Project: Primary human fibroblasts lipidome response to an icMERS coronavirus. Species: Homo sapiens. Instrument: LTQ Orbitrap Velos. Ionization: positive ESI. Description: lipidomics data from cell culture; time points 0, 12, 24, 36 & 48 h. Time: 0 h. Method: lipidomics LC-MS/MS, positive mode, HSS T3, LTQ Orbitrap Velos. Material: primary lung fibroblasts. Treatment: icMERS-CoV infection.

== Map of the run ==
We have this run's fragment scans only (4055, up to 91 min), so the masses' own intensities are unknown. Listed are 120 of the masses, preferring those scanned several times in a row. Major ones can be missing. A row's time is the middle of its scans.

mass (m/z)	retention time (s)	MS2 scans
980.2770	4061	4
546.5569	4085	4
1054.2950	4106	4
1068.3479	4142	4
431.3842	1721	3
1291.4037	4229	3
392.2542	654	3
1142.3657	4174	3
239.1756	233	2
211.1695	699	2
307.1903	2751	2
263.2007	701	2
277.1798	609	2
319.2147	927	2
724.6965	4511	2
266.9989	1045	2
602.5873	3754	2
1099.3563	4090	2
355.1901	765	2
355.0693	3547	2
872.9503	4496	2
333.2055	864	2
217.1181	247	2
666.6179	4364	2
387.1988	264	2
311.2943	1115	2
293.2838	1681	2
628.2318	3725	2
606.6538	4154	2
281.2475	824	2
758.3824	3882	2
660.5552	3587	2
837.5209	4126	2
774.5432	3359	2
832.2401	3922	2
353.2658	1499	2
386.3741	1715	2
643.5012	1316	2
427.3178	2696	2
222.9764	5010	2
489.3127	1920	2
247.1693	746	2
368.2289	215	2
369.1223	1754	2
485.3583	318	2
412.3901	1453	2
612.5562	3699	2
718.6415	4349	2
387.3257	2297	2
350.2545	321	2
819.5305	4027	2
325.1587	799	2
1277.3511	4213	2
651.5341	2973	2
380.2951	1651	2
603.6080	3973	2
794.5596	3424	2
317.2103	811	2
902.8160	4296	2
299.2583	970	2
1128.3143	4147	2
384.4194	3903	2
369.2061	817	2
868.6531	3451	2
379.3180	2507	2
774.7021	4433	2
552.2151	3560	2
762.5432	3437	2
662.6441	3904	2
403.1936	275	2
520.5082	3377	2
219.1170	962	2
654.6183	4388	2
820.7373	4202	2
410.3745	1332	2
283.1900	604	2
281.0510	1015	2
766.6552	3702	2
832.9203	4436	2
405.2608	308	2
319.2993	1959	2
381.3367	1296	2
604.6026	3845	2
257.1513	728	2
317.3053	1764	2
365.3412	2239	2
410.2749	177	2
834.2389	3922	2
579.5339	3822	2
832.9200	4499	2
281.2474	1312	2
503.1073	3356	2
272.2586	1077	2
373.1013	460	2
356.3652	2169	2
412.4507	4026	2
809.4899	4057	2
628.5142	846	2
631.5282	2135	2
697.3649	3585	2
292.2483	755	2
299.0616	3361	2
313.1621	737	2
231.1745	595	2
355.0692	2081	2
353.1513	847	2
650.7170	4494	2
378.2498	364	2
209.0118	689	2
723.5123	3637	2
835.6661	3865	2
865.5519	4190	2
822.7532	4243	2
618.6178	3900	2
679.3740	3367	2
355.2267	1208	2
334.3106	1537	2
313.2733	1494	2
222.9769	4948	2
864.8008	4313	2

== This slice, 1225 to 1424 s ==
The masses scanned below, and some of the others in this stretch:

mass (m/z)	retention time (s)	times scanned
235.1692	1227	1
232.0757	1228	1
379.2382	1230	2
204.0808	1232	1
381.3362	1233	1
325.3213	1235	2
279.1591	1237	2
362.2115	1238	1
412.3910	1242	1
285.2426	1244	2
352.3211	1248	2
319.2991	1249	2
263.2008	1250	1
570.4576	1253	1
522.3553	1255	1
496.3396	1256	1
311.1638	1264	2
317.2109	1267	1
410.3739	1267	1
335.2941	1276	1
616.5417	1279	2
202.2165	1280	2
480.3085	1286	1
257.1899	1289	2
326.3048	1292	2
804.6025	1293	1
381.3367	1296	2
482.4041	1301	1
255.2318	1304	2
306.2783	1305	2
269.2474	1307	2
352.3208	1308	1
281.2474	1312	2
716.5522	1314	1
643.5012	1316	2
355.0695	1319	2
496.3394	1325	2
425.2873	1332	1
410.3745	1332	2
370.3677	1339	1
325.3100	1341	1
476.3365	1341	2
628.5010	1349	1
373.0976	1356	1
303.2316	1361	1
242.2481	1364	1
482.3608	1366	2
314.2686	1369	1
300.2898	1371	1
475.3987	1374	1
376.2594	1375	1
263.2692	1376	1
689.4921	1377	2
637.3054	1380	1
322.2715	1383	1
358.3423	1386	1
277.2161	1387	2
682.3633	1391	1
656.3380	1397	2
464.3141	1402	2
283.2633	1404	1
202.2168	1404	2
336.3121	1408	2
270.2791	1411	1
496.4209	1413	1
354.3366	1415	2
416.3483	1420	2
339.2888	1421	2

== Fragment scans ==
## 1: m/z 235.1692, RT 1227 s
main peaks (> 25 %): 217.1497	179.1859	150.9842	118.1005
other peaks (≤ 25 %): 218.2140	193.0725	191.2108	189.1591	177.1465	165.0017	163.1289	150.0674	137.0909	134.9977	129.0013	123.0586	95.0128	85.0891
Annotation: Best ion formula, uncertain: C15H23O2+. Much of the strong signal is not assigned to this ion.

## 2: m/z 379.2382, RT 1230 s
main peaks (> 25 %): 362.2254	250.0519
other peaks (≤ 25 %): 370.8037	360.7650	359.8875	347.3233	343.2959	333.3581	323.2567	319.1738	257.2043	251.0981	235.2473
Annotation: The ion is C24H31N2O2+. This scan alone may not settle the call. Much of the strong signal is not assigned to this ion.

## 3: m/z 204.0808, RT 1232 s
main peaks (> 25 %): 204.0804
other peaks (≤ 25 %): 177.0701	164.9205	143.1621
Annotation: Best ion formula, uncertain: C15H10N+. This scan alone may not settle the call.

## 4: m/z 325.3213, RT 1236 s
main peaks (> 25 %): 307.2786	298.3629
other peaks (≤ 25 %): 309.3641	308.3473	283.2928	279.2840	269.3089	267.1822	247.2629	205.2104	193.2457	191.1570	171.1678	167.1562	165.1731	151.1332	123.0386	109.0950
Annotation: Best ion formula, uncertain: C20H41N2O+. This scan alone may not settle the call. Much of the strong signal is not assigned to this ion.

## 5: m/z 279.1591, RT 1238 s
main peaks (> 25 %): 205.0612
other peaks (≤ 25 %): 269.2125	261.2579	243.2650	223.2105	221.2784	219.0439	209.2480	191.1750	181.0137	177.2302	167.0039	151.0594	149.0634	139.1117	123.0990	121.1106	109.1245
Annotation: The ion is C16H23O4+. This scan alone may not settle the call. Much of the strong signal is not assigned to this ion.

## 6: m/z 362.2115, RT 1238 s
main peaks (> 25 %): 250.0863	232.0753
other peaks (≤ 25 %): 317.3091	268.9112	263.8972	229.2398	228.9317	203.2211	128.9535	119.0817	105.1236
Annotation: [M+H]+ of C24H27NO2; probably Octocrylene, CCCCC(CC)COC(=O)C(C#N)=C(c1ccccc1)c1ccccc1 or a near isomer. Confidence 0.89. Class: Benzene and substituted derivatives.
Peak assignments:
232.0753 C16H10NO+
250.0863 C16H12NO2+
Candidates for C24H27NO2 [M+H]+, with the chance of each:
Octocrylene, CCCCC(CC)COC(=O)C(C#N)=C(c1ccccc1)c1ccccc1 (0.46)
not listed (0.54)

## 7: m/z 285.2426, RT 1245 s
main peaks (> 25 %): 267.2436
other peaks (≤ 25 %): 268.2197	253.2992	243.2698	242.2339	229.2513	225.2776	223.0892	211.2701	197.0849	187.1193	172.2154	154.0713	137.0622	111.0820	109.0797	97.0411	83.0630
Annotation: Best ion formula, uncertain: C17H33O3+. This scan alone may not settle the call. Much of the strong signal is not assigned to this ion.

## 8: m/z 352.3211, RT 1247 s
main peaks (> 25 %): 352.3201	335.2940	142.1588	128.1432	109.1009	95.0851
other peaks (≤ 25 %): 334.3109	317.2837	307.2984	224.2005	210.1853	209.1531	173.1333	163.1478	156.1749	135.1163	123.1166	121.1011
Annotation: The ion is C22H42NO2+. Confidence 0.95.
Peak assignments:
95.0851 C7H11+
109.1009 C8H13+
121.1011 C9H13+
123.1166 C9H15+
128.1432 C8H18N+
135.1163 C10H15+
142.1588 C9H20N+
156.1749 C10H22N+
163.1478 C12H19+
173.1333 C13H17+
209.1531 C13H21O2+
210.1853 C13H24NO+
224.2005 C14H26NO+
307.2984 C21H39O+
317.2837 C22H37O+
334.3109 C22H40NO+
335.2940 C22H39O2+
352.3201 C22H42NO2+ precursor

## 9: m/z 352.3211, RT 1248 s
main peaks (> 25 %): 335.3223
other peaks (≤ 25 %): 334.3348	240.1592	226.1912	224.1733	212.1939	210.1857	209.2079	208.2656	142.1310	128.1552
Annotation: The ion is C22H42NO2+. This scan alone may not settle the call. Much of the strong signal is not assigned to this ion.

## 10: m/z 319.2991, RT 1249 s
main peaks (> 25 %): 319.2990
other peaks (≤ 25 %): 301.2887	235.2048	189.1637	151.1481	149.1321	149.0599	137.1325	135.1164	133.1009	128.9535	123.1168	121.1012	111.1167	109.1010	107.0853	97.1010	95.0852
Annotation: The ion is C22H39O+. Confidence 1.00. Class: Fatty Acyls.
Peak assignments:
95.0852 C7H11+
97.1010 C7H13+
107.0853 C8H11+
109.1010 C8H13+
111.1167 C8H15+
121.1012 C9H13+
123.1168 C9H15+
133.1009 C10H13+
135.1164 C10H15+
137.1325 C10H17+
149.1321 C11H17+
151.1481 C11H19+
189.1637 C14H21+
235.2048 C16H27O+
301.2887 C22H37+
319.2990 C22H39O+ precursor

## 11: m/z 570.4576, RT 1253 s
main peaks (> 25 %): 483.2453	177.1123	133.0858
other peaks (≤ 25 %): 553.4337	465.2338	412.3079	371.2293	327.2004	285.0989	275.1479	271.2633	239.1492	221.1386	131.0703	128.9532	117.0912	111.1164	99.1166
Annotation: C29H64NO9+; most likely C29H60O9 as [M+NH4]+. No structure assigned. Confidence 0.84.
Peak assignments:
117.0912 C6H13O2+
133.0858 C6H13O3+
177.1123 C8H17O4+
221.1386 C10H21O5+
271.2633 C17H35O2+
Candidates for C29H60O9 [M+NH4]+, with the chance of each:
CCCCCCCCCCCCCOCCOCCOCCOCCOCCOCCOCCOCCO (0.43)
CCCCCCCCCCCC(C)OCCOCCOCCOCCOCCOCCOCCOCCO (0.15)
CC(C)CCCCCCCCCCOCCOCCOCCOCCOCCOCCOCCOCCO (0.05)
not listed (0.37)

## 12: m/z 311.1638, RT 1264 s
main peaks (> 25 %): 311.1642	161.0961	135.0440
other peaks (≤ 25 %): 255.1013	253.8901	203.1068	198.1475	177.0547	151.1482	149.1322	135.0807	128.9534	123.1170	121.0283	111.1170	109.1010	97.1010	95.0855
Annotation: Neutral formula C20H22O3 ([M+H]+); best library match Avobenzone, SMILES COc1ccc(C(=O)CC(=O)c2ccc(C(C)(C)C)cc2)cc1.
Peak assignments:
95.0855 C7H11+
97.1010 C7H13+
109.1010 C8H13+
111.1170 C8H15+
123.1170 C9H15+
135.0440 C8H7O2+ methylenedioxybenzyl or methoxybenzoyl
149.1322 C11H17+
161.0961 C11H13O+ from *C(=O)c1ccc(C(C)(C)C)cc1
177.0547 C10H9O3+ from *C(=O)CC(=O)c1ccc(OC)cc1
203.1068 C13H15O2+ from *C(=O)CC(=O)c1ccc(C(C)(C)C)cc1
255.1013 C16H15O3+ from *c1ccc(C(=O)CC(=O)c2ccc(OC)cc2)cc1
311.1642 C20H23O3+ precursor

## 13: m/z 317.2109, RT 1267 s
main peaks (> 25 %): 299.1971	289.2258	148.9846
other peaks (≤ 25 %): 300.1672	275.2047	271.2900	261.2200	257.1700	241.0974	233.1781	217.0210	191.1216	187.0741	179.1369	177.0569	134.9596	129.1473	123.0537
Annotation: C20H29O3+; most likely C20H28O3 as [M+H]+. No structure assigned.

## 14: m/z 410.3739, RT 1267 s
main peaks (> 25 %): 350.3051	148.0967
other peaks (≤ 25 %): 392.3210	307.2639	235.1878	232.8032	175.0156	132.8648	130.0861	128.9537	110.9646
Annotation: Fragments with one fitting formula: 148.0967 C6H14NO3+, 130.0861 C6H12NO2+. No formula scored well. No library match.

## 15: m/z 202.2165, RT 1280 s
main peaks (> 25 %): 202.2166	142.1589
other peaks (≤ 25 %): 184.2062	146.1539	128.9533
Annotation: C12H28NO+; most likely C12H27NO as [M+H]+. No structure assigned. Confidence 0.87.
Peak assignments:
142.1589 C9H20N+
184.2062 C12H26N+
202.2166 C12H28NO+ precursor

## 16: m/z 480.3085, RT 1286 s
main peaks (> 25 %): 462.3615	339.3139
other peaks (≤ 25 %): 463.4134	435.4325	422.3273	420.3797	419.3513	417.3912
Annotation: The ion is C23H47NO7P+. This scan alone may not settle the call. Much of the strong signal is not assigned to this ion.

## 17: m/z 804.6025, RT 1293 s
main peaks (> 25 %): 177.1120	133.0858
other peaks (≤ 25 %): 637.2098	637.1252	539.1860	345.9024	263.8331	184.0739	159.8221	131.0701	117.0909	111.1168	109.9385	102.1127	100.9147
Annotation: Tentatively CCCCCCCCCCCCCCOCCOCCOCCOCCOCCOCCOCCOCCOCCOCCOCCOCCOCCO or a related isomer (C40H82O14, [M+NH4]+). Confidence 0.50. Class: Organooxygen compounds.
Peak assignments:
111.1168 C8H15+
117.0909 C6H13O2+
131.0701 C6H11O3+
133.0858 C6H13O3+
177.1120 C8H17O4+

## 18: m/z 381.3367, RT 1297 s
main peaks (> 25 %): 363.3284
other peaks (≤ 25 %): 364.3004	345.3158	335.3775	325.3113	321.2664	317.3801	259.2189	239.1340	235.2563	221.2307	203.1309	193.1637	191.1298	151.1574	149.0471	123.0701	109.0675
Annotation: Best ion formula, uncertain: C24H45O3+.

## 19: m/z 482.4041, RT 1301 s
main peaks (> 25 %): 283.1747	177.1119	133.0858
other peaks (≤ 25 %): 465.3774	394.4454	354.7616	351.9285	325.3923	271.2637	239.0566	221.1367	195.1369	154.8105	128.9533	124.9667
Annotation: C25H56NO7+; most likely C25H52O7 as [M+NH4]+. No structure assigned. Confidence 0.86.
Peak assignments:
195.1369 C12H19O2+
283.1747 C12H27O7+
465.3774 C25H53O7+
Candidates for C25H52O7 [M+NH4]+, with the chance of each:
CCCCCCCCCCCCCOCCOCCOCCOCCOCCOCCO (0.24)
CCCCCCCCCCCC(C)OCCOCCOCCOCCOCCOCCO (in silico) (0.08)
not listed (0.68)

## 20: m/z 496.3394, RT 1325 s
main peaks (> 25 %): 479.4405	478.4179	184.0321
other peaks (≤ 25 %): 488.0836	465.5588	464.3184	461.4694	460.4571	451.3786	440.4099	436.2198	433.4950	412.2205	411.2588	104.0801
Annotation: The ion is C24H51NO7P+. This scan alone may not settle the call. Much of the strong signal is not assigned to this ion.

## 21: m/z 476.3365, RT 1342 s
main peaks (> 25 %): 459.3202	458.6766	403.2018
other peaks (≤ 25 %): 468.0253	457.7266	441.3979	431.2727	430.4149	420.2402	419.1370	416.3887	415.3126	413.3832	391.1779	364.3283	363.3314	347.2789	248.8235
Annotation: Best ion formula, uncertain: C28H46NO5+. This scan alone may not settle the call. Much of the strong signal is not assigned to this ion.

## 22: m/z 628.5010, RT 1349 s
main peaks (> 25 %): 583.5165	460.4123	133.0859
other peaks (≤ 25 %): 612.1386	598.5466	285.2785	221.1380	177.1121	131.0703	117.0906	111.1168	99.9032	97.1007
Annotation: Best ion formula, uncertain: C32H70NO10+.

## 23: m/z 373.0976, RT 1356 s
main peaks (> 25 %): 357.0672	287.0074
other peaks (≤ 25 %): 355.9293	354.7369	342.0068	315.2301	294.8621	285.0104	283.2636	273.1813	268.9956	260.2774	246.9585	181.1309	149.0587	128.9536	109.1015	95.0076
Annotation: Fragments with one fitting formula: 109.1015 C8H13+. No formula scored well. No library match.

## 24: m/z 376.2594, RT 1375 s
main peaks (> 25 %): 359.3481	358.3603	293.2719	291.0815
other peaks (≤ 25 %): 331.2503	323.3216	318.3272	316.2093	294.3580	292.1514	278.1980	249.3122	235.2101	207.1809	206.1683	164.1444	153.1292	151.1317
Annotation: Best ion formula, uncertain: C21H34N3O3+. This scan alone may not settle the call.

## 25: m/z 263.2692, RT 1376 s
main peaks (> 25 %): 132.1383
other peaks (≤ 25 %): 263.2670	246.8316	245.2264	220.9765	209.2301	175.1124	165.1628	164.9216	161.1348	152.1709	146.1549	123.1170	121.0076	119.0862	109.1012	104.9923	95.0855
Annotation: Best ion formula, uncertain: C14H35N2O2+. Confidence 0.74.
Peak assignments:
132.1383 C7H18NO+
263.2670 C14H35N2O2+ precursor

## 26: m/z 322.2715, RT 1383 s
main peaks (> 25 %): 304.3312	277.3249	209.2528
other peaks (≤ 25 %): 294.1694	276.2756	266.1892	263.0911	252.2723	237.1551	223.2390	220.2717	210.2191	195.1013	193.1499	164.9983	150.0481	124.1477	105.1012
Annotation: The ion is C18H37NNaO2+. This ion alone may not settle the call.

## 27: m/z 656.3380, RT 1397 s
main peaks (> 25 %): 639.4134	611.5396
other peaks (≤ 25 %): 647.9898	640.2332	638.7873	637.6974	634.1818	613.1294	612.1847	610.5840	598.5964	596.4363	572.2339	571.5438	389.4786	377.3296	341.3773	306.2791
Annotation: Best ion formula, uncertain: C33H54NO8P2+. What was isolated is the M+2 isotope of that ion.

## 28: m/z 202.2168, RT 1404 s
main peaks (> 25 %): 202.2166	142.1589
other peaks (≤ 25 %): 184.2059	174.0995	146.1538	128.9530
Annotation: C12H28NO+; most likely C12H27NO as [M+H]+. No structure assigned. Confidence 0.87.
Peak assignments:
142.1589 C9H20N+
146.1538 C8H20NO+
184.2059 C12H26N+
202.2166 C12H28NO+ precursor

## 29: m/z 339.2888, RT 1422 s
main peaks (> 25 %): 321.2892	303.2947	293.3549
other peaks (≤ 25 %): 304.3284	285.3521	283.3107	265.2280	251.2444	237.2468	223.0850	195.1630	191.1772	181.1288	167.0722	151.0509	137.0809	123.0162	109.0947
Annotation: The ion is C21H39O3+. This scan alone may not settle the call. Much of the strong signal is not assigned to this ion.

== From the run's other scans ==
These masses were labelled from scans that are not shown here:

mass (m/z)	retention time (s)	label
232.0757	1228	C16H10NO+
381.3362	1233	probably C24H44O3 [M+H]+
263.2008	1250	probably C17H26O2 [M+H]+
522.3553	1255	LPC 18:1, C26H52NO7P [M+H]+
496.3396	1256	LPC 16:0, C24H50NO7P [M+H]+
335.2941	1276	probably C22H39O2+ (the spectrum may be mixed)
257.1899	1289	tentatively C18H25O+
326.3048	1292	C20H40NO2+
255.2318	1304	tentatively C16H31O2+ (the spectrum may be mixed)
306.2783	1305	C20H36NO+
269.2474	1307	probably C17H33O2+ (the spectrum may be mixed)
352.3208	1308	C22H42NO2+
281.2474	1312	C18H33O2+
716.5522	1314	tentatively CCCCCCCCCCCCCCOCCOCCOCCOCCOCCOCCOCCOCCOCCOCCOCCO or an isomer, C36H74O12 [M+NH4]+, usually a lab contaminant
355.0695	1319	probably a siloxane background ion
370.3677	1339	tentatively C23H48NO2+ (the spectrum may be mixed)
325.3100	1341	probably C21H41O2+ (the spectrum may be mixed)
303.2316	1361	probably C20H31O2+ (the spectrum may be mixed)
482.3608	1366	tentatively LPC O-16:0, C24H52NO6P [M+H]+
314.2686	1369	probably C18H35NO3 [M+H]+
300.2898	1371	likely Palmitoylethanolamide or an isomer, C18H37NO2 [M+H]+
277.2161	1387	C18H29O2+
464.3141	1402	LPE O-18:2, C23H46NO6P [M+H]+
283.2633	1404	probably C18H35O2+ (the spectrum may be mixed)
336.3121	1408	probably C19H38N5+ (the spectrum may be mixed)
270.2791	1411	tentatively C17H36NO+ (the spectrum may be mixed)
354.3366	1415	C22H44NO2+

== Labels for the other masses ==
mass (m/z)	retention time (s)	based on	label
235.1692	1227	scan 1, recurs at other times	tentatively C15H23O2+ (the spectrum may be mixed) (perhaps background, or a peak's tail)
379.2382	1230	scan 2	probably C24H31N2O2+ (the spectrum may be mixed)
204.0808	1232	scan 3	tentatively C15H10N+
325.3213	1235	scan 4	tentatively C20H41N2O+ (the spectrum may be mixed)
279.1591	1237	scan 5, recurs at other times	probably C16H23O4+ (the spectrum may be mixed) (perhaps background, or a peak's tail)
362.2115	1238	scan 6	likely Octocrylene or an isomer, C24H27NO2 [M+H]+, usually a lab contaminant
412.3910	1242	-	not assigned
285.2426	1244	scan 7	tentatively C17H33O3+ (the spectrum may be mixed)
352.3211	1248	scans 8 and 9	C22H42NO2+
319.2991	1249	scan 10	C22H39O+
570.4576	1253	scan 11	probably C29H60O9 [M+NH4]+
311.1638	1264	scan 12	putatively Avobenzone, C20H22O3 [M+H]+
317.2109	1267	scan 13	probably C20H28O3 [M+H]+
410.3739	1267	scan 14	not assigned
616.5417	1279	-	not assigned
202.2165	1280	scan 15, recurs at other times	probably C12H27NO [M+H]+ (perhaps background, or a peak's tail)
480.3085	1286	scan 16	probably C23H47NO7P+ (the spectrum may be mixed)
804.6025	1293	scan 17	tentatively CCCCCCCCCCCCCCOCCOCCOCCOCCOCCOCCOCCOCCOCCOCCOCCOCCOCCO or an isomer, C40H82O14 [M+NH4]+, usually a lab contaminant
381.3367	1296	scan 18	tentatively C24H45O3+
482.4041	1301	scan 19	probably C25H52O7 [M+NH4]+
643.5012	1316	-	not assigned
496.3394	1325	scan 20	probably C24H51NO7P+ (the spectrum may be mixed)
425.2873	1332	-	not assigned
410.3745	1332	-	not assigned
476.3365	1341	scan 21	tentatively C28H46NO5+ (the spectrum may be mixed)
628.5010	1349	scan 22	tentatively C32H70NO10+
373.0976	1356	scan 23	not assigned
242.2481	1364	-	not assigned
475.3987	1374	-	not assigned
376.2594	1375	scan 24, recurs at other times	tentatively C21H34N3O3+ (perhaps background, or a peak's tail)
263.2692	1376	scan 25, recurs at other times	tentatively C14H35N2O2+ (perhaps background, or a peak's tail)
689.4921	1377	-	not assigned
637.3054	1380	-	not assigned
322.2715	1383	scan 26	probably C18H37NNaO2+
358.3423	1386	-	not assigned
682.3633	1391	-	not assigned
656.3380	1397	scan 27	perhaps an isotope peak of C33H54NO8P2+
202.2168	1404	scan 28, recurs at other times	probably C12H27NO [M+H]+ (perhaps background, or a peak's tail)
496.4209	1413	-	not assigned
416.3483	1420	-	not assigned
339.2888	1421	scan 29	probably C21H39O3+ (the spectrum may be mixed)